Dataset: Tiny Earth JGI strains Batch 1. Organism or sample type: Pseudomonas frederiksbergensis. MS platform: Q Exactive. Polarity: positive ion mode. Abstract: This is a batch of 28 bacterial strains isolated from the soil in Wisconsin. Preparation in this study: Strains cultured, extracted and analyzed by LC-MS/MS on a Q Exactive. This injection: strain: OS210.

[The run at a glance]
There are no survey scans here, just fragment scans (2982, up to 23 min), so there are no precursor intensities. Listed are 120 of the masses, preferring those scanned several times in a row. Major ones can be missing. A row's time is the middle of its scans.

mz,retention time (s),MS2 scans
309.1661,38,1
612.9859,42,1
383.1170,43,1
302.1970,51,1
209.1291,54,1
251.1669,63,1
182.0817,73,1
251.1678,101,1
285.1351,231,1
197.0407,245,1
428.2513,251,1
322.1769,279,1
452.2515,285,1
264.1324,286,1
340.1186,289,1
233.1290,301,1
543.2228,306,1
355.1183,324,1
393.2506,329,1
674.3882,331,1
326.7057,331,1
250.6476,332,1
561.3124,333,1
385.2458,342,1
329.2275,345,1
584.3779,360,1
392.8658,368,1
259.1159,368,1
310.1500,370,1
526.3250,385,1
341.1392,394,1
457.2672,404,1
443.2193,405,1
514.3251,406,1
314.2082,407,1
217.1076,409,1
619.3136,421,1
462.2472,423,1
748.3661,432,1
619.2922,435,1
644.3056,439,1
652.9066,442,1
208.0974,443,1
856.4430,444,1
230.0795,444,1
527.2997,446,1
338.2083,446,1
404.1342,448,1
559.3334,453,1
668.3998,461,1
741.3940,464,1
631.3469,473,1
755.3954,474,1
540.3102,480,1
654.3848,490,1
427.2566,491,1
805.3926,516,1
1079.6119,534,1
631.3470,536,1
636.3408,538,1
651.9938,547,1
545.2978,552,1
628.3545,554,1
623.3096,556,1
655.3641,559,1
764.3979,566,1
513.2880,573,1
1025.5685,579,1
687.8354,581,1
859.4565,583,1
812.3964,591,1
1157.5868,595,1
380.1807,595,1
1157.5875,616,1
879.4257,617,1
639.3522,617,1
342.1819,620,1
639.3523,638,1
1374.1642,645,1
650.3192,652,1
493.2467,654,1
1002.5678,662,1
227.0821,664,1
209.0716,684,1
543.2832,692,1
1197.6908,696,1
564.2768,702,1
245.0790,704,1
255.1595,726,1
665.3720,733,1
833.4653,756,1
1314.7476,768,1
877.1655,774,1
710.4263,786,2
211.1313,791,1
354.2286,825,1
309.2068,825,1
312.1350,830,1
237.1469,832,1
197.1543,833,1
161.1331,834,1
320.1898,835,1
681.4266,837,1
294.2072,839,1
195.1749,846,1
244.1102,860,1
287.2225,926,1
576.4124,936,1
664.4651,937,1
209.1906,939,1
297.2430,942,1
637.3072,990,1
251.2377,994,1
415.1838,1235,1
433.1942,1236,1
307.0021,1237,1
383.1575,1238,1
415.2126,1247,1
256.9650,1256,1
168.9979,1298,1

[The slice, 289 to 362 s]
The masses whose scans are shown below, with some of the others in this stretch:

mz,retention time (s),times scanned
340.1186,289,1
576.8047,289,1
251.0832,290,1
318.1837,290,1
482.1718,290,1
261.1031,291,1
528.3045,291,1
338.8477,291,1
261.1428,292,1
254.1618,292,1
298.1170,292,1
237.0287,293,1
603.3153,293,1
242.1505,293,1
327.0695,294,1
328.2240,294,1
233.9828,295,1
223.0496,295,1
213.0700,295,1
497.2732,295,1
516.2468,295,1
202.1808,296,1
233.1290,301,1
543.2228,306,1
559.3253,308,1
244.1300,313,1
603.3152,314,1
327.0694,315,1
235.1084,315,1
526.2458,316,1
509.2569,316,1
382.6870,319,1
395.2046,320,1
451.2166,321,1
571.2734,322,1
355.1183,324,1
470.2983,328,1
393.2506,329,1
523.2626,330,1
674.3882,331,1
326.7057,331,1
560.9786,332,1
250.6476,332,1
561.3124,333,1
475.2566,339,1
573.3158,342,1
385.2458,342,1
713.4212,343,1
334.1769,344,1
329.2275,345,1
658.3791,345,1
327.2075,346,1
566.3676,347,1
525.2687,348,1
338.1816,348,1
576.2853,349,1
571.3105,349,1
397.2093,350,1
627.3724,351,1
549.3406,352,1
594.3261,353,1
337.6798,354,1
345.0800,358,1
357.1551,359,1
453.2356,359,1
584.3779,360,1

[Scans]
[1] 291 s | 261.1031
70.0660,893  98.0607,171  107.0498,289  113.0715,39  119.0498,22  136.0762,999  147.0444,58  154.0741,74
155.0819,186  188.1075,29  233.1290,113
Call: Fragments with one fitting formula: 155.0819 C7H11N2O2+, 136.0762 C8H10NO+, 107.0498 C7H7O+, 98.0607 C5H8NO+. Commonly read as 136.0762 (tyrosine immonium), though other structures fit.

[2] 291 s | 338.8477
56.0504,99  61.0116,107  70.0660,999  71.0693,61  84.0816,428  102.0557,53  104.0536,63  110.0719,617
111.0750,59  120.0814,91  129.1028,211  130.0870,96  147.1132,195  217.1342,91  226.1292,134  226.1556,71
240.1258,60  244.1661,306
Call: Fragments with one fitting formula: 130.0870 C6H12NO2+, 129.1028 C6H13N2O+, 120.0814 C8H10N+, 110.0719 C5H8N3+, 102.0557 C4H8NO2+, 84.0816 C5H10N+. Commonly read as 110.0719 (histidine immonium), 84.0816 (lysine or pipecolate immonium), though other structures fit.

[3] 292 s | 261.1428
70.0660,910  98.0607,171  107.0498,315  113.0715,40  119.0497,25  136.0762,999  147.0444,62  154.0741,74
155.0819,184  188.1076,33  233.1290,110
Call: Unknown.

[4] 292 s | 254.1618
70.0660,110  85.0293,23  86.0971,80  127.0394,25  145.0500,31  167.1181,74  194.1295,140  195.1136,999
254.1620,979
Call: Tentatively Verpacamide A, NC(N)=NCCCC1NC(=O)C2CCCN2C1=O or a related isomer (C11H19N5O2, [M+H]+). Class: Carboxylic acids and derivatives.
Annotated peaks:
- 70.0660 C4H8N+ (C7H12N4O2 lost)
- 86.0971 C5H12N+ (C6H8N4O2 lost)
- 167.1181 C9H15N2O+ (C2H5N3O lost)
- 194.1295 C10H16N3O+ (CH4N2O lost)
- 195.1136 C10H15N2O2+ (CH5N3 lost)
- 254.1620 C11H20N5O2+ precursor

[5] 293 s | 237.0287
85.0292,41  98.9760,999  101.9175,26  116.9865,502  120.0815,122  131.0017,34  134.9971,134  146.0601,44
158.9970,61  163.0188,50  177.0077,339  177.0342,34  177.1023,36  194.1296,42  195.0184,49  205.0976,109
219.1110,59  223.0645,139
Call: Reads as calcium adduct ion (CaC7H12NO4Na+). This scan alone may not settle the call.

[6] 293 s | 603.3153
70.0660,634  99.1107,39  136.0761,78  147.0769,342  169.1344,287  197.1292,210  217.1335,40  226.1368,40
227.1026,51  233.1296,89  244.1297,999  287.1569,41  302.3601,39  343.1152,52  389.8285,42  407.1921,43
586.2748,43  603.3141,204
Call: Tentatively CC(C)C(N)C(=O)N1CCCC1C(=O)NC(Cc1ccc(O)cc1)C(=O)N1CCCC1C(=O)NC(CCC(N)=O)C(=O)O or a related isomer (C29H42N6O8, [M+H]+).
Annotated peaks:
- 70.0660 C4H8N+
- 136.0761 C8H10NO+
- 147.0769 C5H11N2O3+
- 169.1344 C9H17N2O+
- 197.1292 C10H17N2O2+
- 217.1335 C13H17N2O+
- 227.1026 C10H15N2O4+
- 233.1296 C13H17N2O2+
- 244.1297 C10H18N3O4+
- 287.1569 C8H23N4O7+
- 603.3141 C29H43N6O8+ precursor

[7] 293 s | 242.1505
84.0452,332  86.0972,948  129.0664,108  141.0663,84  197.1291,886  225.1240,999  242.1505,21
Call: Tentatively CC(C)CC1NC(=O)C(CCC(N)=O)NC1=O or a related isomer (C11H19N3O3, [M+H]+).
Annotated peaks:
- 84.0452 C4H6NO+ (C7H14N2O2 lost)
- 86.0972 C5H12N+ (C6H8N2O3 lost)
- 129.0664 C5H9N2O2+ (C6H11NO lost)
- 141.0663 C6H9N2O2+ (C5H11NO lost)
- 197.1291 C10H17N2O2+ (CH3NO lost)
- 225.1240 C11H17N2O3+ (NH3 lost)
- 242.1505 C11H20N3O3+ precursor

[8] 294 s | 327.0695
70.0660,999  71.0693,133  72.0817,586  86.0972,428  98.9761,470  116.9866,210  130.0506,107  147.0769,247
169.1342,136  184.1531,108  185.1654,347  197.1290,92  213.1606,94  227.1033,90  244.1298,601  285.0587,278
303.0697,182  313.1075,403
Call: Losses from the precursor: C2H2O to 285.0587. Fragments with one fitting formula: 147.0769 C5H11N2O3+, 130.0506 C5H8NO3+, 86.0972 C5H12N+. Commonly read as 86.0972 (leucine or isoleucine immonium), though other structures fit.

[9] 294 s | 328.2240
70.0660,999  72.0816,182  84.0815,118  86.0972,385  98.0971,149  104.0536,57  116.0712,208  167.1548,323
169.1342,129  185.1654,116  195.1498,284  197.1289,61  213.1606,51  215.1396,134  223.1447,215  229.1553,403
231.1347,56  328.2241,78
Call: Likely formula C16H29N3O4 ([M+H]+, ion C16H30N3O4+).
Annotated peaks:
- 70.0660 C4H8N+
- 72.0816 C4H10N+
- 84.0815 C5H10N+
- 86.0972 C5H12N+
- 98.0971 C6H12N+
- 116.0712 C5H10NO2+
- 167.1548 C10H19N2+ (C6H11NO4 lost)
- 169.1342 C9H17N2O+ (C7H13NO3 lost)
- 185.1654 C10H21N2O+ (C6H9NO3 lost)
- 195.1498 C11H19N2O+ (C5H11NO3 lost)
- 197.1289 C10H17N2O2+ (C6H13NO2 lost)
- 213.1606 C11H21N2O2+ (C5H9NO2 lost)
- 215.1396 C10H19N2O3+ (C6H11NO lost)
- 223.1447 C12H19N2O2+ (C4H11NO2 lost)
- 229.1553 C11H21N2O3+ (C5H9NO lost)
- 231.1347 C10H19N2O4+ (C6H11N lost)
- 328.2241 C16H30N3O4+ precursor
Candidates for C16H29N3O4 [M+H]+, with the chance of each:
- Ile-Val-Pro, CCC(C)C(N)C(=O)NC(C(=O)N1CCCC1C(=O)O)C(C)C (14%)
- Leu-Val-Pro, CC(C)CC(N)C(=O)NC(C(=O)N1CCCC1C(=O)O)C(C)C (6%)
- Val-Ile-Pro, CCC(C)C(NC(=O)C(N)C(C)C)C(=O)N1CCCC1C(=O)O (6%)
- not listed (74%)

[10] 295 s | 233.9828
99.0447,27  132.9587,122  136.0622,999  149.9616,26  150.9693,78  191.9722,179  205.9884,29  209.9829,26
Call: Likely inorganic or metal-containing ion.

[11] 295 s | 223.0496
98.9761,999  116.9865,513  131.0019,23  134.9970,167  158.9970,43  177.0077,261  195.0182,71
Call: Reads as calcium adduct ion (CaC6H15O6+).

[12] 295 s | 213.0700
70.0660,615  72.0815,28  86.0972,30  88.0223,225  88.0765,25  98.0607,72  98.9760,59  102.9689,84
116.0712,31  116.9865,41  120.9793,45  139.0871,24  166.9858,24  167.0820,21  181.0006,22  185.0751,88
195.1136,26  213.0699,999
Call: Likely formula C9H12N2O2S ([M+H]+, ion C9H13N2O2S+).
Annotated peaks:
- 70.0660 C4H8N+ (C5H5NO2S lost)
- 72.0815 C4H10N+ (C5H3NO2S lost)
- 88.0223 C3H6NS+ (C6H7NO2 lost)
- 88.0765 C4H10NO+ (C5H3NOS lost)
- 98.0607 C5H8NO+ (C4H5NOS lost)
- 116.0712 C5H10NO2+ (C4H3NS lost)
- 185.0751 C8H13N2OS+ (CO lost)
- 213.0699 C9H13N2O2S+ precursor
Candidates, with the chance of each:
- 5-thia-1,7-diazatricyclo[7.3.0.03,7]dodecane-2,8-dione, O=C1C2CSCN2C(=O)C2CCCN12 as [M+H]+ (45%)
- C=CCC1N=C(O)C2CSCN2C1=O as [M+H]+ (in silico) (4%)
- O=C(O)C1CCCN1C(=O)C1CSCN1 as [M+H-H2O]+ (4%)
- not listed (47%)

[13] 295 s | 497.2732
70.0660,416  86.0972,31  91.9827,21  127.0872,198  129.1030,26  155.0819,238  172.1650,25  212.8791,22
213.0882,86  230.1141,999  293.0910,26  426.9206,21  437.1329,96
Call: Tentatively CCC(C)C(NC(=O)C1CCCN1C(=O)CN)C(=O)N1CCCC1C(=O)NC(CC(N)=O)C(=O)O or a related isomer (C22H36N6O7, [M+H]+).
Annotated peaks:
- 70.0660 C4H8N+
- 127.0872 C6H11N2O+
- 155.0819 C7H11N2O2+
- 230.1141 C9H16N3O4+
Candidates for C22H36N6O7 [M+H]+, with the chance of each:
- CCC(C)C(NC(=O)C1CCCN1C(=O)CN)C(=O)N1CCCC1C(=O)NC(CC(N)=O)C(=O)O (20%)
- CC(C)CC(NC(=O)C1CCCN1C(=O)CN)C(=O)N1CCCC1C(=O)NC(CC(N)=O)C(=O)O (in silico) (6%)
- not listed (74%)

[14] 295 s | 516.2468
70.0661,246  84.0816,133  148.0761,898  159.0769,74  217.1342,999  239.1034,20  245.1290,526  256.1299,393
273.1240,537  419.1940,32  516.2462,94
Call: Best ion formula, uncertain: C25H34N5O7+.
Annotated peaks:
- 70.0661 C4H8N+
- 84.0816 C5H10N+
- 148.0761 C9H10NO+
- 159.0769 C6H11N2O3+
- 217.1342 C13H17N2O+
- 245.1290 C14H17N2O2+
- 256.1299 C11H18N3O4+
- 273.1240 C15H17N2O3+
- 516.2462 C25H34N5O7+ precursor

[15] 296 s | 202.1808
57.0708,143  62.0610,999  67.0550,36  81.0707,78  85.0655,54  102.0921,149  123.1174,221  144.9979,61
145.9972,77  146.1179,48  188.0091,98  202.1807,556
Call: Likely 4-Hydroxy-1-(2-hydroxyethyl)-2,2,6,6-tetramethylpiperidine, CC1(C)CC(O)CC(C)(C)N1CCO (C11H23NO2, [M+H]+).
Annotated peaks:
- 57.0708 C4H9+ (C7H15NO2 lost)
- 62.0610 C2H8NO+ (C9H16O lost)
- 81.0707 C6H9+
- 85.0655 C5H9O+ (C6H15NO lost)
- 102.0921 C5H12NO+ (C6H12O lost)
- 123.1174 C9H15+
- 146.1179 C7H16NO2+ (C4H8 lost)
- 202.1807 C11H24NO2+ precursor
Candidates for C11H23NO2 [M+H]+, with the chance of each:
- 4-Hydroxy-1-(2-hydroxyethyl)-2,2,6,6-tetramethylpiperidine, CC1(C)CC(O)CC(C)(C)N1CCO (85%)
- not listed (15%)

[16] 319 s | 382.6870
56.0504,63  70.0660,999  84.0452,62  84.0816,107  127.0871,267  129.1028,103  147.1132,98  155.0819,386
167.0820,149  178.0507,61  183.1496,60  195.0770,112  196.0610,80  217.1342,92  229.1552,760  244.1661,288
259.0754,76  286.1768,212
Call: Fragments with one fitting formula: 167.0820 C8H11N2O2+, 155.0819 C7H11N2O2+, 147.1132 C6H15N2O2+, 129.1028 C6H13N2O+, 127.0871 C6H11N2O+, 84.0816 C5H10N+.

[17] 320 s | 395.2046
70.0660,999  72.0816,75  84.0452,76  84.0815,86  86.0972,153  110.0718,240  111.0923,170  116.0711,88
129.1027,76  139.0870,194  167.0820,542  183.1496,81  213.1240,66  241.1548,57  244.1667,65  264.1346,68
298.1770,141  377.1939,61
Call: Best ion formula, uncertain: C17H27N6O5+.
Annotated peaks:
- 70.0660 C4H8N+
- 72.0816 C4H10N+
- 84.0452 C4H6NO+
- 84.0815 C5H10N+
- 86.0972 C5H12N+
- 110.0718 C5H8N3+
- 111.0923 C6H11N2+
- 116.0711 C5H10NO2+
- 129.1027 C6H13N2O+
- 139.0870 C7H11N2O+
- 167.0820 C8H11N2O2+
- 183.1496 C10H19N2O+
- 213.1240 C10H17N2O3+ (C7H10N4O2 lost)
- 241.1548 C12H21N2O3+ (C5H6N4O2 lost)
- 244.1667 C11H22N3O3+ (C6H5N3O2 lost)
- 264.1346 C13H18N3O3+ (C4H9N3O2 lost)
- 298.1770 C14H24N3O4+ (C3H3N3O lost)
- 377.1939 C17H25N6O4+ (H2O lost)

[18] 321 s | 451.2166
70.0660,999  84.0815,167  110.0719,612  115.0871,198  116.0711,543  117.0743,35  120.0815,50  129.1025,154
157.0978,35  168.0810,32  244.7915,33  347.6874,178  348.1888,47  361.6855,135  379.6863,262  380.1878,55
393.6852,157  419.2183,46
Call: Fragments with one fitting formula: 129.1025 C6H13N2O+, 120.0815 C8H10N+, 116.0711 C5H10NO2+, 115.0871 C5H11N2O+, 110.0719 C5H8N3+, 84.0815 C5H10N+. Commonly read as 110.0719 (histidine immonium), 84.0815 (lysine or pipecolate immonium), though other structures fit.

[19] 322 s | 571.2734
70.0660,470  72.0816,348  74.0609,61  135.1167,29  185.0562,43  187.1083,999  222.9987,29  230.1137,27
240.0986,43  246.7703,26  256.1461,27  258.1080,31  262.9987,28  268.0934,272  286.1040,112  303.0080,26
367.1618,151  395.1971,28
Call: Best ion formula, uncertain: C24H39N6O10+.
Annotated peaks:
- 70.0660 C4H8N+
- 72.0816 C4H10N+
- 74.0609 C3H8NO+
- 185.0562 C7H9N2O4+
- 187.1083 C8H15N2O3+
- 240.0986 C10H14N3O4+
- 268.0934 C11H14N3O5+
- 286.1040 C11H16N3O6+

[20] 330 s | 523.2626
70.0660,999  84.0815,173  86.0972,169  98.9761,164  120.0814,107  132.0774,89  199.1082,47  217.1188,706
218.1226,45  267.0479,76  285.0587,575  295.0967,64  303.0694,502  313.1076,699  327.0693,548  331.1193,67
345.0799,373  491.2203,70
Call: Fragments with one fitting formula: 120.0814 C8H10N+, 86.0972 C5H12N+, 84.0815 C5H10N+. Commonly read as 86.0972 (leucine or isoleucine immonium), 84.0815 (lysine or pipecolate immonium), though other structures fit.

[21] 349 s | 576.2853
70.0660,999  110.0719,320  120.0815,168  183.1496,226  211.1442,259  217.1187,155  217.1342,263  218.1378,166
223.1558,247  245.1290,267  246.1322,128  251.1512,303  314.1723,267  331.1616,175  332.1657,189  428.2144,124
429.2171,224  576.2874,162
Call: Likely formula C28H41N5O6S ([M+H]+, ion C28H42N5O6S+).
Annotated peaks:
- 70.0660 C4H8N+
- 110.0719 C5H8N3+
- 120.0815 C8H10N+
- 183.1496 C10H19N2O+
- 211.1442 C11H19N2O2+
- 217.1187 C9H17N2O4+
- 217.1342 C13H17N2O+
- 245.1290 C14H17N2O2+
- 251.1512 C12H19N4O2+
- 314.1723 C14H24N3O5+
- 428.2144 C24H32N2O3S+•
- 576.2874 C28H42N5O6S+ precursor

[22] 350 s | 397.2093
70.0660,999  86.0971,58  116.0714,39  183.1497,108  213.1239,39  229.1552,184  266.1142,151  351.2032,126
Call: Likely formula C18H28N4O6 ([M+H]+, ion C18H29N4O6+).
Annotated peaks:
- 70.0660 C4H8N+
- 86.0971 C5H12N+
- 183.1497 C10H19N2O+
- 229.1552 C11H21N2O3+ (C7H8N2O3 lost)
- 266.1142 C12H16N3O4+ (C6H13NO2 lost)
- 351.2032 C17H27N4O4+ (CH2O2 lost)
Candidates for C18H28N4O6 [M+H]+, with the chance of each:
- CCC(C)C(NC(=O)C1CCCN1C(=O)CNC(=O)C1CCC(=O)N1)C(=O)O (in silico) (11%)
- CC(C)CC(NC(=O)C1CCCN1C(=O)CNC(=O)C1CCC(=O)N1)C(=O)O (in silico) (3%)
- not listed (86%)

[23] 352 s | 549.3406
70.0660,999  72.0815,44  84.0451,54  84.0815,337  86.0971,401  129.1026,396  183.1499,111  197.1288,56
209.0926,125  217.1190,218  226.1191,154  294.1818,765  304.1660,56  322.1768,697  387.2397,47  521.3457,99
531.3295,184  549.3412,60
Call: Likely formula C27H44N6O6 ([M+H]+, ion C27H45N6O6+).
Annotated peaks:
- 70.0660 C4H8N+
- 72.0815 C4H10N+
- 84.0451 C4H6NO+
- 84.0815 C5H10N+
- 86.0971 C5H12N+
- 129.1026 C6H13N2O+
- 183.1499 C10H19N2O+
- 197.1288 C10H17N2O2+
- 209.0926 C10H13N2O3+
- 217.1190 C9H17N2O4+
- 226.1191 C10H16N3O3+
- 294.1818 C15H24N3O3+
- 304.1660 C16H22N3O3+
- 322.1768 C16H24N3O4+
- 387.2397 C21H31N4O3+ (C6H14N2O3 lost)
- 521.3457 C26H45N6O5+ (CO lost)
- 531.3295 C27H43N6O5+ (H2O lost)
- 549.3412 C27H45N6O6+ precursor

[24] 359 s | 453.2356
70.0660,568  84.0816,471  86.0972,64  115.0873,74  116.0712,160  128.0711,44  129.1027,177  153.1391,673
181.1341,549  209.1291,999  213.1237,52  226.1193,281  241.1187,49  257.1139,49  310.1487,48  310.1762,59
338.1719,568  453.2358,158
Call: Likely formula C21H32N4O7 ([M+H]+, ion C21H33N4O7+). Class: Polypeptides.
Annotated peaks:
- 70.0660 C4H8N+
- 84.0816 C5H10N+
- 86.0972 C5H12N+
- 115.0873 C5H11N2O+
- 116.0712 C5H10NO2+
- 128.0711 C6H10NO2+
- 129.1027 C6H13N2O+
- 153.1391 C9H17N2+
- 181.1341 C10H17N2O+
- 209.1291 C11H17N2O2+
- 213.1237 C10H17N2O3+
- 226.1193 C10H16N3O3+
- 241.1187 C11H17N2O4+
- 257.1139 C11H17N2O5+ (C10H16N2O2 lost)
- 338.1719 C16H24N3O5+ (C5H9NO2 lost)
- 453.2358 C21H33N4O7+ precursor

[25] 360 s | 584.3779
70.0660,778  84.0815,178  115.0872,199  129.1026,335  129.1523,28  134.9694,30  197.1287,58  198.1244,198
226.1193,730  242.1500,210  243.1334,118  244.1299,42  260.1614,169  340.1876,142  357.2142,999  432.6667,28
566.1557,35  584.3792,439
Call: Likely formula C27H49N7O7 ([M+H]+, ion C27H50N7O7+).
Annotated peaks:
- 70.0660 C4H8N+
- 84.0815 C5H10N+
- 115.0872 C5H11N2O+
- 129.1026 C6H13N2O+
- 197.1287 C10H17N2O2+
- 198.1244 C9H16N3O2+
- 226.1193 C10H16N3O3+
- 242.1500 C11H20N3O3+
- 243.1334 C9H17N5O3+•
- 244.1299 C10H18N3O4+
- 260.1614 C11H22N3O4+
- 340.1876 C16H26N3O5+
- 357.2142 C16H29N4O5+
- 584.3792 C27H50N7O7+ precursor
Candidates for C27H49N7O7 [M+H]+, with the chance of each:
- CC(C)CC(NC(=O)C(CCC(N)=O)NC(=O)C1CCCN1C(=O)C(NC(=O)C(N)CCCCN)C(C)C)C(=O)O (in silico) (9%)
- CCC(C)C(NC(=O)C(CCC(N)=O)NC(=O)C1CCCN1C(=O)C(NC(=O)C(N)CCCCN)C(C)C)C(=O)O (in silico) (3%)
- not listed (88%)

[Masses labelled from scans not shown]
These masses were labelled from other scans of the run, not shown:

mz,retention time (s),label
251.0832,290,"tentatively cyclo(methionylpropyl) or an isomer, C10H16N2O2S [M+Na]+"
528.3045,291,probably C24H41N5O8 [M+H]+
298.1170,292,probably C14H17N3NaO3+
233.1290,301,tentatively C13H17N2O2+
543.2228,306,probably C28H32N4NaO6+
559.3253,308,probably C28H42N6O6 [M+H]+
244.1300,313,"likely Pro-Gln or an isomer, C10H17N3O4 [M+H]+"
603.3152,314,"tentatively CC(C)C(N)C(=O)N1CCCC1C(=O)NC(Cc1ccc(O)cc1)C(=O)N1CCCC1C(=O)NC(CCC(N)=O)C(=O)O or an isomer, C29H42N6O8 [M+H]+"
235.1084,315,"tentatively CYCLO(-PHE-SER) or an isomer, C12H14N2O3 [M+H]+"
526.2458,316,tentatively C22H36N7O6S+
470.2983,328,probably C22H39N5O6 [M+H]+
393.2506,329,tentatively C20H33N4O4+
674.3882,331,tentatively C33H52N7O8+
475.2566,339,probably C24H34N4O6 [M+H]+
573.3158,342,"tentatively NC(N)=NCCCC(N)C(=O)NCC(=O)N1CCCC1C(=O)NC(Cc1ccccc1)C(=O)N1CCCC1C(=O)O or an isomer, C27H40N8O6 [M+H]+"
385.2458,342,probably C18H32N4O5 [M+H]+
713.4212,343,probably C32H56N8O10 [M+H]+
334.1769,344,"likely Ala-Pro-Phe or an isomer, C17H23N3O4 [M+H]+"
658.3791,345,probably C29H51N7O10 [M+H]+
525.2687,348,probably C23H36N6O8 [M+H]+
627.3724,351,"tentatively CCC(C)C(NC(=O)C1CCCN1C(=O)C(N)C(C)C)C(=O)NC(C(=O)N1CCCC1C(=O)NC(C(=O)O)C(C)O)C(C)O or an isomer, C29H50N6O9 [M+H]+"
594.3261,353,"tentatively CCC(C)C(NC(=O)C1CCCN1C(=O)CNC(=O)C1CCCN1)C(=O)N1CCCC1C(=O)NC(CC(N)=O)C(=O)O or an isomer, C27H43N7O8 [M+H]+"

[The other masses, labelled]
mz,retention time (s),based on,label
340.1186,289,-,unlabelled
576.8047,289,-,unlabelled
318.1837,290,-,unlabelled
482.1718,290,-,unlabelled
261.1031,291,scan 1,unlabelled
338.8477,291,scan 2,unlabelled
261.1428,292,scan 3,unlabelled
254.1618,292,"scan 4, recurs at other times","tentatively Verpacamide A or an isomer, C11H19N5O2 [M+H]+ (perhaps background, or a peak's tail)"
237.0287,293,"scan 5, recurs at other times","probably a calcium adduct ion (perhaps background, or a peak's tail)"
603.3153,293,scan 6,"tentatively CC(C)C(N)C(=O)N1CCCC1C(=O)NC(Cc1ccc(O)cc1)C(=O)N1CCCC1C(=O)NC(CCC(N)=O)C(=O)O or an isomer, C29H42N6O8 [M+H]+"
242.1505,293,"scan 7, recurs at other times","tentatively CC(C)CC1NC(=O)C(CCC(N)=O)NC1=O or an isomer, C11H19N3O3 [M+H]+ (perhaps background, or a peak's tail)"
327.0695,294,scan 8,unlabelled
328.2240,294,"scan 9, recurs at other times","probably C16H29N3O4 [M+H]+ (perhaps background, or a peak's tail)"
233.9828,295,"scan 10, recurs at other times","probably an inorganic or metal-containing ion (perhaps background, or a peak's tail)"
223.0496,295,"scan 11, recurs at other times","probably a calcium adduct ion (perhaps background, or a peak's tail)"
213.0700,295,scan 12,probably C9H12N2O2S [M+H]+
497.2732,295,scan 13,"tentatively CCC(C)C(NC(=O)C1CCCN1C(=O)CN)C(=O)N1CCCC1C(=O)NC(CC(N)=O)C(=O)O or an isomer, C22H36N6O7 [M+H]+"
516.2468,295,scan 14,tentatively C25H34N5O7+
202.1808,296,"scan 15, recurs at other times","likely 4-Hydroxy-1-(2-hydroxyethyl)-2,2,6,6-tetramethylpiperidine, C11H23NO2 [M+H]+, usually a lab contaminant (perhaps background, or a peak's tail)"
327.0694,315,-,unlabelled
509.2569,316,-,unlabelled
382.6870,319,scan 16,unlabelled
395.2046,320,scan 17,tentatively C17H27N6O5+
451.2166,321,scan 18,unlabelled
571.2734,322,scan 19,tentatively C24H39N6O10+
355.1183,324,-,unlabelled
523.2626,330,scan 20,unlabelled
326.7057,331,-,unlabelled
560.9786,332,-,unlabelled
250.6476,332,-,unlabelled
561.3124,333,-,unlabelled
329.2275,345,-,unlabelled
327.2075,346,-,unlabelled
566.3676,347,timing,probably [M+NH4]+ of the molecule that gives 549.3406 (C27H44N6O6)
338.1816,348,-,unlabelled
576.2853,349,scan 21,probably C28H41N5O6S [M+H]+
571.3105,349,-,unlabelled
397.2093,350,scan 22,probably C18H28N4O6 [M+H]+
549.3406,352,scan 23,probably C27H44N6O6 [M+H]+
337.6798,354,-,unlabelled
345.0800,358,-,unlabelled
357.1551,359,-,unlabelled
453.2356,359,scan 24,probably C21H32N4O7 [M+H]+
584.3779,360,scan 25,probably C27H49N7O7 [M+H]+

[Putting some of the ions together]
- At 352 s, 2 masses probably come from one molecule, C27H44N6O6: 549.3406 [M+H]+ and 566.3676 [M+NH4]+.